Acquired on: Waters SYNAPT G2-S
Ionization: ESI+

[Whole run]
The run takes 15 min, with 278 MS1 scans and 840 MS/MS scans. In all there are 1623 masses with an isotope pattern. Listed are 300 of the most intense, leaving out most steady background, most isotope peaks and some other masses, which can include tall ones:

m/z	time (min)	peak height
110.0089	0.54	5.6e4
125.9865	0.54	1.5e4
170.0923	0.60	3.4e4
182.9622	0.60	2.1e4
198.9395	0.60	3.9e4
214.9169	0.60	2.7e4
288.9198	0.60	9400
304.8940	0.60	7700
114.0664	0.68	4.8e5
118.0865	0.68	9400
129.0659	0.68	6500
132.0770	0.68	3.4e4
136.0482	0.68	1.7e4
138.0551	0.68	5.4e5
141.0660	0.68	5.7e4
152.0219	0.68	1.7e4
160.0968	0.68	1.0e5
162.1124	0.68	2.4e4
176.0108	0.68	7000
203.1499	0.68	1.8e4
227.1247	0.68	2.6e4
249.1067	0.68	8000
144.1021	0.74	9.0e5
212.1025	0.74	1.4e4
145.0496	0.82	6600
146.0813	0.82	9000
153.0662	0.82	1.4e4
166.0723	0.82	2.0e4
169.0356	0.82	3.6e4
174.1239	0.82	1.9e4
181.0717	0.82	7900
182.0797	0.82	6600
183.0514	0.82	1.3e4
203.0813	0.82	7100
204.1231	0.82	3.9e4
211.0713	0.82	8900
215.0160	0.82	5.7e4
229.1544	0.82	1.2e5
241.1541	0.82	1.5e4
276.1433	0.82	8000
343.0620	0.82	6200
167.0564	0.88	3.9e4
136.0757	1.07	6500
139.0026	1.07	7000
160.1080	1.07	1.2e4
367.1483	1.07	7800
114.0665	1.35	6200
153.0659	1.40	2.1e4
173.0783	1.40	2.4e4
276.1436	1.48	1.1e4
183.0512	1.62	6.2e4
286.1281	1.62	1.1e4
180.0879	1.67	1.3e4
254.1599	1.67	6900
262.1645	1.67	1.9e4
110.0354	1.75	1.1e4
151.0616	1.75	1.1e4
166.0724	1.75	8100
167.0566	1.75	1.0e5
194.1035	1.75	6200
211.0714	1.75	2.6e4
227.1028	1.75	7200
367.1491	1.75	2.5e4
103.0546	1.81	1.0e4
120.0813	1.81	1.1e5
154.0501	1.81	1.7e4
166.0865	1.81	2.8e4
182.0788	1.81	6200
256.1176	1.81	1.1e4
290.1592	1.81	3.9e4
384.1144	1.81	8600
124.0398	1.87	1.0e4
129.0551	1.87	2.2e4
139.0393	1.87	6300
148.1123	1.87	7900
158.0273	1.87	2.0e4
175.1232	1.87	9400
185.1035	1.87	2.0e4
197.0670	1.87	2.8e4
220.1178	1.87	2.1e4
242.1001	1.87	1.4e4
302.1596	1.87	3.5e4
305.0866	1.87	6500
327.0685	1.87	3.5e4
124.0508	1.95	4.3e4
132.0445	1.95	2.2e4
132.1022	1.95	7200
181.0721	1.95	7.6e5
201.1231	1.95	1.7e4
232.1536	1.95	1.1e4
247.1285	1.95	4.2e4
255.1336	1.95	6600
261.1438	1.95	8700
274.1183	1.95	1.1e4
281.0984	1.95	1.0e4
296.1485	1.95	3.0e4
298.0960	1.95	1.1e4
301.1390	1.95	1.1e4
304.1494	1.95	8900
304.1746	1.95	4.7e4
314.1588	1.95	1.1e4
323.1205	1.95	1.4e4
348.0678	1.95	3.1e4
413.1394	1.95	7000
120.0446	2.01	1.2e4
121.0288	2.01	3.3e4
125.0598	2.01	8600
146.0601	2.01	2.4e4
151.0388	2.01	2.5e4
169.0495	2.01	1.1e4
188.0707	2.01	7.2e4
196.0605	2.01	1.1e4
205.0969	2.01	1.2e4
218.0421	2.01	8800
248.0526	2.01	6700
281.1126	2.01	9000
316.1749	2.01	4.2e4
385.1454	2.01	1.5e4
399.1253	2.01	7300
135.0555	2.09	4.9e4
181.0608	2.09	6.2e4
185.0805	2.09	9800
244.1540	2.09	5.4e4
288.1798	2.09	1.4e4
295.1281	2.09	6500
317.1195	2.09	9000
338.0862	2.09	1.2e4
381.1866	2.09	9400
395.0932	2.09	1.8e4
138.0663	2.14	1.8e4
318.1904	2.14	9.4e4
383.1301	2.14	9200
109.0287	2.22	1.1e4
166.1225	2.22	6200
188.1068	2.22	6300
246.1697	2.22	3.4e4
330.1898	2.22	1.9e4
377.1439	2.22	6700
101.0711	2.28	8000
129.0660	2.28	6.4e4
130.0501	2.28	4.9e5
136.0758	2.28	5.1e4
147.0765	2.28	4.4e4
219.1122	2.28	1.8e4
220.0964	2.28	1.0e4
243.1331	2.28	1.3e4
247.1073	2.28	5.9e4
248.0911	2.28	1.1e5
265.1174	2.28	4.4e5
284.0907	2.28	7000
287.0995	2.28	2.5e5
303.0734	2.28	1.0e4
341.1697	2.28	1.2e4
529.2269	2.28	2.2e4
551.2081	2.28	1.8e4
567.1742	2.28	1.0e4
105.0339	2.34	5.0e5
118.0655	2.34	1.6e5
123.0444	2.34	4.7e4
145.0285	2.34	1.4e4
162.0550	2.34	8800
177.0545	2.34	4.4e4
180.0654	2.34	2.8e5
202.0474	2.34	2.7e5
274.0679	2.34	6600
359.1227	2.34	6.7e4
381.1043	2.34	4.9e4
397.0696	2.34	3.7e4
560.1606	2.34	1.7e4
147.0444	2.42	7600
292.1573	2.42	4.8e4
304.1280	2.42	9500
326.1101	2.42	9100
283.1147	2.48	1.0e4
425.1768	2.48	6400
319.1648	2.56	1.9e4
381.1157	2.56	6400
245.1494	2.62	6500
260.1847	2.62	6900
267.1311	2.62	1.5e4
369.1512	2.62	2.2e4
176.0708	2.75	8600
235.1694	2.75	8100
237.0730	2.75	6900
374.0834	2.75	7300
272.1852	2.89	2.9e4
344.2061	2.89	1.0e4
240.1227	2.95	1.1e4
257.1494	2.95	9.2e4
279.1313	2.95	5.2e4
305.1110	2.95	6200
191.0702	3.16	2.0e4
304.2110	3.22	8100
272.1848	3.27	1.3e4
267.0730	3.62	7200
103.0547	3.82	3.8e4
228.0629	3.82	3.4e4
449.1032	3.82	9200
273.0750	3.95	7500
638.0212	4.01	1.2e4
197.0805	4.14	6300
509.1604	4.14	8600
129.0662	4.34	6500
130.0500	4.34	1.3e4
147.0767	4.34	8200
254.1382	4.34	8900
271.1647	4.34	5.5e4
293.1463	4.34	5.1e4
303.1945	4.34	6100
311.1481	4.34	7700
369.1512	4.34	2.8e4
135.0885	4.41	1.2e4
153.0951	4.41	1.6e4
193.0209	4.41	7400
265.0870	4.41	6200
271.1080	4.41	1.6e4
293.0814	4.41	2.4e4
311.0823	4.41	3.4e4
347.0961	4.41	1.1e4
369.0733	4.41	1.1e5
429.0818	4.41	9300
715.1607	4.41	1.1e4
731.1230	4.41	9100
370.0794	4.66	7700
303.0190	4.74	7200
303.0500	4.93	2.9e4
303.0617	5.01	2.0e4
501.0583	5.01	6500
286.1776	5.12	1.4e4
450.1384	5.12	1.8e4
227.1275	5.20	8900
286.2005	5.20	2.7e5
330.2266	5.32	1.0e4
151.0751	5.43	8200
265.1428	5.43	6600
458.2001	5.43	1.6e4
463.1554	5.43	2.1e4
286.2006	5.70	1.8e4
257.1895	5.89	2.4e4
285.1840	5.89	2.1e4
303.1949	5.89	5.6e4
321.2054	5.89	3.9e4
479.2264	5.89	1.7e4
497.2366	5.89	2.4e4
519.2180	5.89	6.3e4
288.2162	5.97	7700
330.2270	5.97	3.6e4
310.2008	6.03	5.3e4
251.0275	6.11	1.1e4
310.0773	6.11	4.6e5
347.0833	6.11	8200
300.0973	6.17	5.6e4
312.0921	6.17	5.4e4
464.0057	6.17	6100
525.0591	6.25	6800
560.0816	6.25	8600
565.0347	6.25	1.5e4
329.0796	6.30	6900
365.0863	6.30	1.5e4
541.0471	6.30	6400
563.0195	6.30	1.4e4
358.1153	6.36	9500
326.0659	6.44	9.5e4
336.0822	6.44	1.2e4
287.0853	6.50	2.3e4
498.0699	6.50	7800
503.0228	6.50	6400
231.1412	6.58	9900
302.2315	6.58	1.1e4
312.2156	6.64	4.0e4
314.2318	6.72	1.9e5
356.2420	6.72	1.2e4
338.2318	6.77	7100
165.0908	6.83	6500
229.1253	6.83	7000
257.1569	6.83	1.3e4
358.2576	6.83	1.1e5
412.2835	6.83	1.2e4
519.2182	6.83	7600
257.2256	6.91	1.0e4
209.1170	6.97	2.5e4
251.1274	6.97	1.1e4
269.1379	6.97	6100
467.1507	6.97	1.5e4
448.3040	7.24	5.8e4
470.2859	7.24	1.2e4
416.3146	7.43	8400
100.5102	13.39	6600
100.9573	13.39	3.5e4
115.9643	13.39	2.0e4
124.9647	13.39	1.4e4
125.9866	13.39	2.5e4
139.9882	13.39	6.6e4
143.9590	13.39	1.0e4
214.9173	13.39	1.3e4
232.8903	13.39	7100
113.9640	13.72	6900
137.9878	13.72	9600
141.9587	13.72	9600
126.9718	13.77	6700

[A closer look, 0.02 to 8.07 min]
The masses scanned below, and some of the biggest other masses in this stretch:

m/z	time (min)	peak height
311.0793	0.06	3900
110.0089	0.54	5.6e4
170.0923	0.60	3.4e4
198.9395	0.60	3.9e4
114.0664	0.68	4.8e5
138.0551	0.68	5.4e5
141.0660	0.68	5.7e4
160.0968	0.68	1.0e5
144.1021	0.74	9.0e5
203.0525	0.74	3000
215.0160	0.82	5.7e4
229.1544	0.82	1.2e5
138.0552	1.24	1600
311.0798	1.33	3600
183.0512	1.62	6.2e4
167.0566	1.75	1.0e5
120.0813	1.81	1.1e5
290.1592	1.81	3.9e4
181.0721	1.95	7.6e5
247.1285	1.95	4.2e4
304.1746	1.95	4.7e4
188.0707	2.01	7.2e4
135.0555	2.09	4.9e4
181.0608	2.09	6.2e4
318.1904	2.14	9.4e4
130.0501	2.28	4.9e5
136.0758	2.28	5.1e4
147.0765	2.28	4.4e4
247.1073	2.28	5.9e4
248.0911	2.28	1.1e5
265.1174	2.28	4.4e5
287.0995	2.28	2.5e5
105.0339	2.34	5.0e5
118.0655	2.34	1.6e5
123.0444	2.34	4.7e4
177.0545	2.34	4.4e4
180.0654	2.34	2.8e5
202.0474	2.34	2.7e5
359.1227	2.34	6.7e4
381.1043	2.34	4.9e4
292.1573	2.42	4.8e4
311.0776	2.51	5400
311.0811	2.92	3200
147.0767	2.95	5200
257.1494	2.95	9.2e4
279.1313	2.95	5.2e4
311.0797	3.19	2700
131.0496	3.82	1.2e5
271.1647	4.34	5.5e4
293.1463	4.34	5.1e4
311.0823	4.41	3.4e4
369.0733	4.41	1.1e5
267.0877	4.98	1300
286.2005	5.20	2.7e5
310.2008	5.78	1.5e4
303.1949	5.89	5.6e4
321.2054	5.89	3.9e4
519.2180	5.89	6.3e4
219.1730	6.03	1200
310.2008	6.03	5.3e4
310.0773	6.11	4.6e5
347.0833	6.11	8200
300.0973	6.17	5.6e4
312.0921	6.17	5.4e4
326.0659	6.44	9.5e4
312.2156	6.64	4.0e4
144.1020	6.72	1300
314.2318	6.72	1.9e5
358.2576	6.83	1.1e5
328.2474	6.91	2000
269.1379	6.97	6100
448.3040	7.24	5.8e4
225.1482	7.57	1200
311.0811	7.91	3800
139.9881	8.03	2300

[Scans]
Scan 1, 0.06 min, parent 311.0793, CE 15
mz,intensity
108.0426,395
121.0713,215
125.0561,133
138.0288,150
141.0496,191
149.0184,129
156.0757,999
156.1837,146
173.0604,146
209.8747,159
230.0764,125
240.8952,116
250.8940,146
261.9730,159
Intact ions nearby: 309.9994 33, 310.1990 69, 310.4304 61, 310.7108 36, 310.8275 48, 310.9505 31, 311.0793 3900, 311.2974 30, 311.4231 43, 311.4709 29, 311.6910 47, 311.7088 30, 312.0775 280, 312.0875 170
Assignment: [M+H]+ of C12H14N4O4S; best candidate, uncertain: Sulfadimethoxine, COc1cc(NS(=O)(=O)c2ccc(N)cc2)nc(OC)n1. (p = 0.56). Class: Benzene and substituted derivatives.
Structure candidates for C12H14N4O4S [M+H]+, most likely first:
0.56 Sulfadimethoxine, COc1cc(NS(=O)(=O)c2ccc(N)cc2)nc(OC)n1
0.11 Sulfadoxine, COc1ncnc(NS(=O)(=O)c2ccc(N)cc2)c1OC
0.33 none of these
Peak formulas, by exact mass:
m/z 156.0757 C6H10N3O2+
m/z 141.0496 C6H9N2S+
m/z 138.0288 C5H4N3O2+
m/z 125.0561 C2H9N2O4+

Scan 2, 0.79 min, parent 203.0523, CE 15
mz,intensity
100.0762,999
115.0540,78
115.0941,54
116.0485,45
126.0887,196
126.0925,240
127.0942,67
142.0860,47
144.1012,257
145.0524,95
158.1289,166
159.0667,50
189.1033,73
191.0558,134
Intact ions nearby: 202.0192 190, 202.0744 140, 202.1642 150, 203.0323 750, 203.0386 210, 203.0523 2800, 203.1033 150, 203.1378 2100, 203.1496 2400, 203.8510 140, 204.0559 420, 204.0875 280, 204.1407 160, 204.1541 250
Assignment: Ion formula probably C6H12NaO6+. This spectrum alone may not be enough to confirm it. Much of the strong signal is not assigned to this ion. The spectrum may be mixed.

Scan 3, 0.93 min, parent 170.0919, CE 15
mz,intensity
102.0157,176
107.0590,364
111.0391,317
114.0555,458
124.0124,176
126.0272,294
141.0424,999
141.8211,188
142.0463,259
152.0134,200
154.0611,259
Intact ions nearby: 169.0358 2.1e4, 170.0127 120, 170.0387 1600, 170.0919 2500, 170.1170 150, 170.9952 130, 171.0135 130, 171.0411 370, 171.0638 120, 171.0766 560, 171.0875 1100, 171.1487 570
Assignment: Ion formula C7H12N3O2+; adduct and structure open. This scan alone may not settle the call. Much of the strong signal is not assigned to this ion. The spectrum may be mixed.

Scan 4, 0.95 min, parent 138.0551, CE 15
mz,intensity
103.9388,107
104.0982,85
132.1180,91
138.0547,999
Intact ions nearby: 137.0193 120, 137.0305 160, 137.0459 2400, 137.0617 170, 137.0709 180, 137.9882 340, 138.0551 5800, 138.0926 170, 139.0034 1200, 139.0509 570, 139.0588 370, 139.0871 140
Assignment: Ion formula C7H8NO2+; adduct and structure open. This scan alone may not settle the call.

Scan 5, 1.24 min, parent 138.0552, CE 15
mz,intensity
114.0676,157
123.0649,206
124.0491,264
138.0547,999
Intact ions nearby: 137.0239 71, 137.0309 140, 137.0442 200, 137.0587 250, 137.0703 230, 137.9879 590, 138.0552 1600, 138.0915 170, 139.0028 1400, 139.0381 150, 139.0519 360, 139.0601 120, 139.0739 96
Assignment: Ion formula probably C7H8NO2+. This scan alone may not settle the call.

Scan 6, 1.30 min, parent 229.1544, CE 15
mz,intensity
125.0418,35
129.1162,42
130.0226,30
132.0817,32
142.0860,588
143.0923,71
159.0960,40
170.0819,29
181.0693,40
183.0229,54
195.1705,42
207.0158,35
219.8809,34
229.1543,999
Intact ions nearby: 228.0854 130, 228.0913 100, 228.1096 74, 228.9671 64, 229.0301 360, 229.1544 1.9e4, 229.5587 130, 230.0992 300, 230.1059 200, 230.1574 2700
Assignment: [M]+ of C11H21N2O3; best candidate, uncertain: Tmap, CC(C(=O)N1CCCC1C(=O)[O-])[N+](C)(C)C. This scan alone may not settle the call. (p = 0.63).
Structure candidates for C11H20N2O3 [M]+, most likely first:
0.63 Tmap, CC(C(=O)N1CCCC1C(=O)[O-])[N+](C)(C)C
0.37 none of these
Peak formulas, by exact mass:
m/z 229.1543 C11H21N2O3+ precursor
m/z 170.0819 C8H12NO3+ loss of C3H9N
m/z 142.0860 C7H12NO2+ loss of C4H9NO
m/z 132.0817 C9H10N+

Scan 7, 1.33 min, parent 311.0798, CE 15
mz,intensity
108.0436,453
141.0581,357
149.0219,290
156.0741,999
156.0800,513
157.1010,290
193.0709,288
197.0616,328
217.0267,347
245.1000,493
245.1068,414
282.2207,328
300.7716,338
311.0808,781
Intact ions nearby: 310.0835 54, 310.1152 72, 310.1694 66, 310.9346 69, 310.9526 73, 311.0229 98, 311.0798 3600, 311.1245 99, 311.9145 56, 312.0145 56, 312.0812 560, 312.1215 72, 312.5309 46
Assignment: Ion formula probably C12H15N4O4S+. (p = 0.90).
Peak formulas, by exact mass:
m/z 311.0808 C12H15N4O4S+ precursor
m/z 217.0267 C7H9N2O4S+ loss of C5H6N2
m/z 193.0709 C8H9N4O2+
m/z 156.0800 C11H10N+
m/z 108.0436 C6H6NO+

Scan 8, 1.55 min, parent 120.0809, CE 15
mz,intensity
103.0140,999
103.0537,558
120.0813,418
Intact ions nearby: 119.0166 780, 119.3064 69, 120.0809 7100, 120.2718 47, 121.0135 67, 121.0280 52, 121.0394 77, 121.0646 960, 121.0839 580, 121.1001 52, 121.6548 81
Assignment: Ion formula C8H10N+; adduct and structure open. This scan alone may not settle the call.

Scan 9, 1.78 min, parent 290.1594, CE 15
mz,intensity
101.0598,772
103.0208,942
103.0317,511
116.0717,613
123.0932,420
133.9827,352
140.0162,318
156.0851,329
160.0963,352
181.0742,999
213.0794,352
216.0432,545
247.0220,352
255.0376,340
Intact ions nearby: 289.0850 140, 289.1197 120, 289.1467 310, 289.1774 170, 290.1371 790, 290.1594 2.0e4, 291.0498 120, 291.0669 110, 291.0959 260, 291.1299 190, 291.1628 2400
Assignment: Ion formula probably C13H24NO6+. This scan alone may not settle the call. Much of the strong signal is not assigned to this ion.

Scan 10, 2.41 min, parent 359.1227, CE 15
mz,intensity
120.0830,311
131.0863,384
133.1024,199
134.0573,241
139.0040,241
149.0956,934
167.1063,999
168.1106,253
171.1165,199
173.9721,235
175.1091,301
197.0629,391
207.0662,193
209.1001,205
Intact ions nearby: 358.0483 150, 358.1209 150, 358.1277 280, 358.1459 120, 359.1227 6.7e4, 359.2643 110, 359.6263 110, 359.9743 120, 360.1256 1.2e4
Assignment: No annotation.

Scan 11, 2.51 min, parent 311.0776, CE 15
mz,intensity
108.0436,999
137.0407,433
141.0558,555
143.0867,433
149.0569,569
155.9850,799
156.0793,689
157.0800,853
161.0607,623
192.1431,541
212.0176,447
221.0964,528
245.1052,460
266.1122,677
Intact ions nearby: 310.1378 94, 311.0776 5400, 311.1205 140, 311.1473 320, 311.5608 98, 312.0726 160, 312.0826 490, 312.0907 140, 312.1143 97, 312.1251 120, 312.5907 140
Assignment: No annotation.

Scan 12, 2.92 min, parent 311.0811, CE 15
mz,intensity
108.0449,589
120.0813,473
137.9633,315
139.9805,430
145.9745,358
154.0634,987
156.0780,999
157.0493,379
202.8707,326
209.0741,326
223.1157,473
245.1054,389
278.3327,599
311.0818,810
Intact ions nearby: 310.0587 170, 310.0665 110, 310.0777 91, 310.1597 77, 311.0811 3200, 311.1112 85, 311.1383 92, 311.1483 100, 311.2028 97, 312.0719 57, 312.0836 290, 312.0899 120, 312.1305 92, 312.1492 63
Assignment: [M+H]+ of C12H14N4O4S; best candidate, uncertain: Sulfadimethoxine, COc1cc(NS(=O)(=O)c2ccc(N)cc2)nc(OC)n1. (p = 0.56).
Structure candidates for C12H14N4O4S [M+H]+, most likely first:
0.56 Sulfadimethoxine, COc1cc(NS(=O)(=O)c2ccc(N)cc2)nc(OC)n1
0.17 Sulfadoxine, COc1ncnc(NS(=O)(=O)c2ccc(N)cc2)c1OC
0.07 sulphamoprine, COc1cc(OC)nc(NS(=O)(=O)c2ccc(N)cc2)n1
0.20 none of these
Peak formulas, by exact mass:
m/z 311.0818 C12H15N4O4S+ precursor
m/z 245.1054 C12H13N4O2+ loss of H2O2S
m/z 209.0741 C10H13N2OS+
m/z 157.0493 C7H9O4+
m/z 120.0813 C8H10N+
m/z 108.0449 C6H6NO+

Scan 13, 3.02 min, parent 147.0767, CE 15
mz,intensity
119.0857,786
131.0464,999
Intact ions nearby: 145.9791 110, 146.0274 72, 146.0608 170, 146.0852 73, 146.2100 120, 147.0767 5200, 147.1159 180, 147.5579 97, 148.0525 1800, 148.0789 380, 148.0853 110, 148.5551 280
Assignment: Ion formula probably C5H11N2O3+. May be an in-source fragment. (p = 0.73).
Peak formulas, by exact mass:
m/z 131.0464 C4H7N2O3+ loss of CH4

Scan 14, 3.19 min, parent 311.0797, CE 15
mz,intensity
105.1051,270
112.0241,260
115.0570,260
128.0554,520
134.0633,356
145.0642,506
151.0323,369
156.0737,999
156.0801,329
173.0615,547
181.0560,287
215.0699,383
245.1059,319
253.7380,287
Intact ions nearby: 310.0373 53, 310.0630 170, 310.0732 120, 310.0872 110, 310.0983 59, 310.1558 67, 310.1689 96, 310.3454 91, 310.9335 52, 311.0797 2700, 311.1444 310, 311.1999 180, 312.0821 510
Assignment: Ion formula probably C12H15N4O4S+.

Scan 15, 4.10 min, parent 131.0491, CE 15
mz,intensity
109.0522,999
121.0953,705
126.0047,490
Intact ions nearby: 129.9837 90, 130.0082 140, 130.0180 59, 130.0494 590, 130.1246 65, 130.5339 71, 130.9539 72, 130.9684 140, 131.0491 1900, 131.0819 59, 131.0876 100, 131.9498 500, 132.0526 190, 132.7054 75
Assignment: Ion formula C9H7O+; adduct and structure open. This scan alone may not settle the call. Much of the strong signal is not assigned to this ion.

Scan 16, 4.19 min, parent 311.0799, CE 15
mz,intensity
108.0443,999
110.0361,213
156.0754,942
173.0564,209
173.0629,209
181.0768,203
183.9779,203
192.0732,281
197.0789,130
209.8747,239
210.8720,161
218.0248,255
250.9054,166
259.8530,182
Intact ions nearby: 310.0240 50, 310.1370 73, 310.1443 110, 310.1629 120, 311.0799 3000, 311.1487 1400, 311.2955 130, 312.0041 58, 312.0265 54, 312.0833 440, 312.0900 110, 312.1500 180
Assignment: [M+H]+ of C12H14N4O4S; best candidate, uncertain: Sulfadimethoxine, COc1cc(NS(=O)(=O)c2ccc(N)cc2)nc(OC)n1.

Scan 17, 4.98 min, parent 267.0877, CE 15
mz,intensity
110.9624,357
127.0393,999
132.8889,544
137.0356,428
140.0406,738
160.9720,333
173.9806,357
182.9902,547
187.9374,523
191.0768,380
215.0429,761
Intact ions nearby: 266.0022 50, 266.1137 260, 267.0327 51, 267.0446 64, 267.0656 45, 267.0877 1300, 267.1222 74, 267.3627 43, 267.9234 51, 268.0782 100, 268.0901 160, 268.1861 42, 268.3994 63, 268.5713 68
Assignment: Ion formula probably C13H15O6+. May be an in-source fragment. Much of the strong signal is not assigned to this ion.

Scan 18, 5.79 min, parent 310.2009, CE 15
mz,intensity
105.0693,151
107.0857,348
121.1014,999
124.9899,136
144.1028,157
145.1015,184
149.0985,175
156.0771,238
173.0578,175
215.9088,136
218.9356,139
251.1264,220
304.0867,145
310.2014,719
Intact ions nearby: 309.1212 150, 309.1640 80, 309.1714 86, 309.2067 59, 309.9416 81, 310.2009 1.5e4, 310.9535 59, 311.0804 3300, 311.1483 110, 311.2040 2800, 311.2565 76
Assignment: Ion formula probably C17H28NO4+. (p = 0.81).
Peak formulas, by exact mass:
m/z 310.2014 C17H28NO4+ precursor
m/z 251.1264 C14H19O4+ loss of C3H9N
m/z 145.1015 C11H13+
m/z 144.1028 C7H14NO2+
m/z 121.1014 C9H13+
m/z 107.0857 C8H11+
m/z 105.0693 C8H9+

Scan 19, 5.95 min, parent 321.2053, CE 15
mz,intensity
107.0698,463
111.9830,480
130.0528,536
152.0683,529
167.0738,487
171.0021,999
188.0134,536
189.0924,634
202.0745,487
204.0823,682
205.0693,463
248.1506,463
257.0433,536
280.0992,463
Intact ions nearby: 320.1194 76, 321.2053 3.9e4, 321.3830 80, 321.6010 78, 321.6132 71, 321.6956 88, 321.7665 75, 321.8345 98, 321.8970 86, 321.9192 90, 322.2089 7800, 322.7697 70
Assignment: Ion formula probably C19H29O4+. This ion alone may not settle the call. Much of the strong signal is not assigned to this ion.

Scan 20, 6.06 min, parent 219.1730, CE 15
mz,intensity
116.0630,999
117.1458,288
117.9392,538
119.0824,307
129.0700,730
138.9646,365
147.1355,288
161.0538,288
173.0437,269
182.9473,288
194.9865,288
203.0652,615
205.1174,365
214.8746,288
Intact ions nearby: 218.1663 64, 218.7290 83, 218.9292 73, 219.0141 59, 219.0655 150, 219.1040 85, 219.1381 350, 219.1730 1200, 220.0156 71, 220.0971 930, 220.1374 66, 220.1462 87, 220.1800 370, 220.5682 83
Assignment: Ion formula probably C15H23O+. This scan alone may not settle the call. Much of the strong signal is not assigned to this ion. The spectrum may be mixed.

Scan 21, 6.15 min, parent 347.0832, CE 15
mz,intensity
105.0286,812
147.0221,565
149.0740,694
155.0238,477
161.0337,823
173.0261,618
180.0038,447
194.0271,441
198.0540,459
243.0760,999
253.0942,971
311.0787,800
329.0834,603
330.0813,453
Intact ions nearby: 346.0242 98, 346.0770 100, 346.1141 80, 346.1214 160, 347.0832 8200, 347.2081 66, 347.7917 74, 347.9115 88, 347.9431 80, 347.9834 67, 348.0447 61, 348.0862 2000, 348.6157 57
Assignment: Tentative formulas, best first: C12H19N4O4S2+, score 0.10.

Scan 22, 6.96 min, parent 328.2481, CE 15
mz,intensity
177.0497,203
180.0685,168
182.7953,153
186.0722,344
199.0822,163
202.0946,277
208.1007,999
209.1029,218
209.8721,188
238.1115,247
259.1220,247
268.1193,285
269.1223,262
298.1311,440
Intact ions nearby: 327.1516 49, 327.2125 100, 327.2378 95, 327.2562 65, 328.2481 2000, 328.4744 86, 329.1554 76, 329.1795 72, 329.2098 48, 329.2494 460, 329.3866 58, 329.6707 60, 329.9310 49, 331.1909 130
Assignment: Ion formula probably C18H34NO4+. This scan alone may not settle the call. Much of the strong signal is not assigned to this ion.

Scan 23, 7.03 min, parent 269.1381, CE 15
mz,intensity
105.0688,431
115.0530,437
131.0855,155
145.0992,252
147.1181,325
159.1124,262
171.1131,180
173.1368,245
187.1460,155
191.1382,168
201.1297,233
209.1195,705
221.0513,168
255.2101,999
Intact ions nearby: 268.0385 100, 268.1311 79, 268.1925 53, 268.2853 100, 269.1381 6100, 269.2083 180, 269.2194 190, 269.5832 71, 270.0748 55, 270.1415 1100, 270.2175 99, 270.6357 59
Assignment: Ion formula C14H21O5+; adduct and structure open. This ion alone may not settle the call. Much of the strong signal is not assigned to this ion.

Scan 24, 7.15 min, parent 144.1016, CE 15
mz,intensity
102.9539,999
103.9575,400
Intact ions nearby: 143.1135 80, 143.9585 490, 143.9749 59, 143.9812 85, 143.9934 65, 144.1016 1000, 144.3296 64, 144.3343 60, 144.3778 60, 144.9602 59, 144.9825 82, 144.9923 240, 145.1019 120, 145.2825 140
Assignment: Ion formula probably C7H14NO2+. This scan alone may not settle the call. Much of the strong signal is not assigned to this ion. The spectrum may be mixed.

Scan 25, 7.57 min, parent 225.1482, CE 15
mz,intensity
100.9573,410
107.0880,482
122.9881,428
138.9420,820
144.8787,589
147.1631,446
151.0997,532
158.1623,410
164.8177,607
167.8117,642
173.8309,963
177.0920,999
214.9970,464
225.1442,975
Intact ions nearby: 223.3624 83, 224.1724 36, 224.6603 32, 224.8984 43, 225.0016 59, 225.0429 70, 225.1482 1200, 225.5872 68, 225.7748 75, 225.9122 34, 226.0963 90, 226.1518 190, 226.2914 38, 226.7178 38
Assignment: Ion formula probably C13H21O3+. This scan alone may not settle the call. Much of the strong signal is not assigned to this ion.

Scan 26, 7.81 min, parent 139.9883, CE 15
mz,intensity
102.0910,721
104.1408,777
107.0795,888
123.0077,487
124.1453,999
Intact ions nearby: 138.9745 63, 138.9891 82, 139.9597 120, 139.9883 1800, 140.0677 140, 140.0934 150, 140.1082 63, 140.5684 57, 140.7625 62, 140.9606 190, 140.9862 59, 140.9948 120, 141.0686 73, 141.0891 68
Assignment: Likely inorganic or metal-containing ion. This scan alone may not settle the call. (p = 0.76)

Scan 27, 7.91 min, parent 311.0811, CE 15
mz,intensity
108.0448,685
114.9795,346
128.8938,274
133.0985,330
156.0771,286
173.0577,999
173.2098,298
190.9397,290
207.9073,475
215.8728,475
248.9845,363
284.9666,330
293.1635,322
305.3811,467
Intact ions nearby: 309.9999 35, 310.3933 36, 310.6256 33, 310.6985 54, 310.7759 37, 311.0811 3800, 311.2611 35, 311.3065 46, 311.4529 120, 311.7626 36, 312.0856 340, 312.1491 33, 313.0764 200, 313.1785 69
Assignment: Ion formula C12H15N4O4S+; adduct and structure open. This scan alone may not settle the call. Much of the strong signal is not assigned to this ion.

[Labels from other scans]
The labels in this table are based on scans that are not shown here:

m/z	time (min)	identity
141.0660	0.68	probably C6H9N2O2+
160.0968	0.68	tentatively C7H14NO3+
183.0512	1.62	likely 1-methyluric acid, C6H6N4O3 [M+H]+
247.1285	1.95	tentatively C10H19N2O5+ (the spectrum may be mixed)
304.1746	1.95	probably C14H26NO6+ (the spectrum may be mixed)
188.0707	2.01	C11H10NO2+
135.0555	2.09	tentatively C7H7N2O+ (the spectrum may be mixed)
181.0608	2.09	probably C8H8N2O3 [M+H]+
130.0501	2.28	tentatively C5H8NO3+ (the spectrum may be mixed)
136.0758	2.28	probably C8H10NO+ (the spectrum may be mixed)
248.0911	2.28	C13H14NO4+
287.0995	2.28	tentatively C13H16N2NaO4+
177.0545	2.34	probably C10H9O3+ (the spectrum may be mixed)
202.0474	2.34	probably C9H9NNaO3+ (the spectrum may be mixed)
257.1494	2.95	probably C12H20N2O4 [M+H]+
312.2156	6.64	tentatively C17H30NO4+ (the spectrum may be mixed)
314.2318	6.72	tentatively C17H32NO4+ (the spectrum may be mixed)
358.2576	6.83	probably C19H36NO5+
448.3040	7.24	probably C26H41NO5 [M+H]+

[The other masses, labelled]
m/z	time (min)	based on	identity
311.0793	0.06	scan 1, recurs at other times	tentatively Sulfadimethoxine, C12H14N4O4S [M+H]+, often an added standard (perhaps background, or a peak's tail)
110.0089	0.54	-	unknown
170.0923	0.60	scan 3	probably C7H12N3O2+ (the spectrum may be mixed)
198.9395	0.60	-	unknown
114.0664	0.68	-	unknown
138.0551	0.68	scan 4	probably C7H8NO2+
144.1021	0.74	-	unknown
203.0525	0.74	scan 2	tentatively C6H12NaO6+ (the spectrum may be mixed)
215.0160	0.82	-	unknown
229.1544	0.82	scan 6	tentatively Tmap, C11H21N2O3 [M]+
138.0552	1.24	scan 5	tentatively C7H8NO2+
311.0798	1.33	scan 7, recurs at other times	tentatively C12H15N4O4S+ (perhaps background, or a peak's tail)
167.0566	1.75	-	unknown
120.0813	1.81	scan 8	probably C8H10N+
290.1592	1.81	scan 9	tentatively C13H24NO6+ (the spectrum may be mixed)
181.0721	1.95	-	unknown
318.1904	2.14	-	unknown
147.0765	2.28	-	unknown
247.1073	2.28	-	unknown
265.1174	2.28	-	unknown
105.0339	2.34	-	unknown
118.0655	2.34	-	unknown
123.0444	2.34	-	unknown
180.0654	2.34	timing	probably [M+H]+ of the molecule that gives 202.0474 (C9H9NO3)
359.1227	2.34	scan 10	unknown
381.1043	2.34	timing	probably [2M+Na]+ of the molecule that gives 202.0474 (C9H9NO3)
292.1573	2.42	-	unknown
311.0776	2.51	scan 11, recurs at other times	unknown (perhaps background, or a peak's tail)
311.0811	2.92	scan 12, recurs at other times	tentatively Sulfadimethoxine, C12H14N4O4S [M+H]+, often an added standard (perhaps background, or a peak's tail)
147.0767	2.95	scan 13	tentatively C5H11N2O3+
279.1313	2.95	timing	probably [M+Na]+ of the molecule that gives 257.1494 (C12H20N2O4)
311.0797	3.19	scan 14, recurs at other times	tentatively C12H15N4O4S+ (perhaps background, or a peak's tail)
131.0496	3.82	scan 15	probably C9H7O+ (the spectrum may be mixed)
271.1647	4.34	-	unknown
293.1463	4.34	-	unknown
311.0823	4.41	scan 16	tentatively Sulfadimethoxine, C12H14N4O4S [M+H]+, often an added standard
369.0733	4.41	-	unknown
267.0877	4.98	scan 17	tentatively C13H15O6+ (the spectrum may be mixed)
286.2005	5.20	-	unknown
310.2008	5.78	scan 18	tentatively C17H28NO4+
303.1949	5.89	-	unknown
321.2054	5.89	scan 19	tentatively C19H29O4+ (the spectrum may be mixed)
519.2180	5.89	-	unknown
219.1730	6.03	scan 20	tentatively C15H23O+ (the spectrum may be mixed)
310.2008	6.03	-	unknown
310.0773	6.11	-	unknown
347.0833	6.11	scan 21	unknown
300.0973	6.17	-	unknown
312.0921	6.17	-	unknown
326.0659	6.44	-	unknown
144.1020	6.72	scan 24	tentatively C7H14NO2+ (the spectrum may be mixed)
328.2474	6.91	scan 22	tentatively C18H34NO4+ (the spectrum may be mixed)
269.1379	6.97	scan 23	probably C14H21O5+ (the spectrum may be mixed)
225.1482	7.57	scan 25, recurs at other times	tentatively C13H21O3+ (the spectrum may be mixed) (perhaps background, or a peak's tail)
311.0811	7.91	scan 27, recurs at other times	probably C12H15N4O4S+ (the spectrum may be mixed) (perhaps background, or a peak's tail)
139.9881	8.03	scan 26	probably an inorganic or metal-containing ion

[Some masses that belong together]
- At 2.34 min, 3 masses probably come from one molecule, C9H9NO3: 202.0474 [M+Na]+, 180.0654 [M+H]+ and 381.1043 [2M+Na]+.
- At 2.95 min, 2 masses probably come from one molecule, C12H20N2O4: 257.1494 [M+H]+ and 279.1313 [M+Na]+.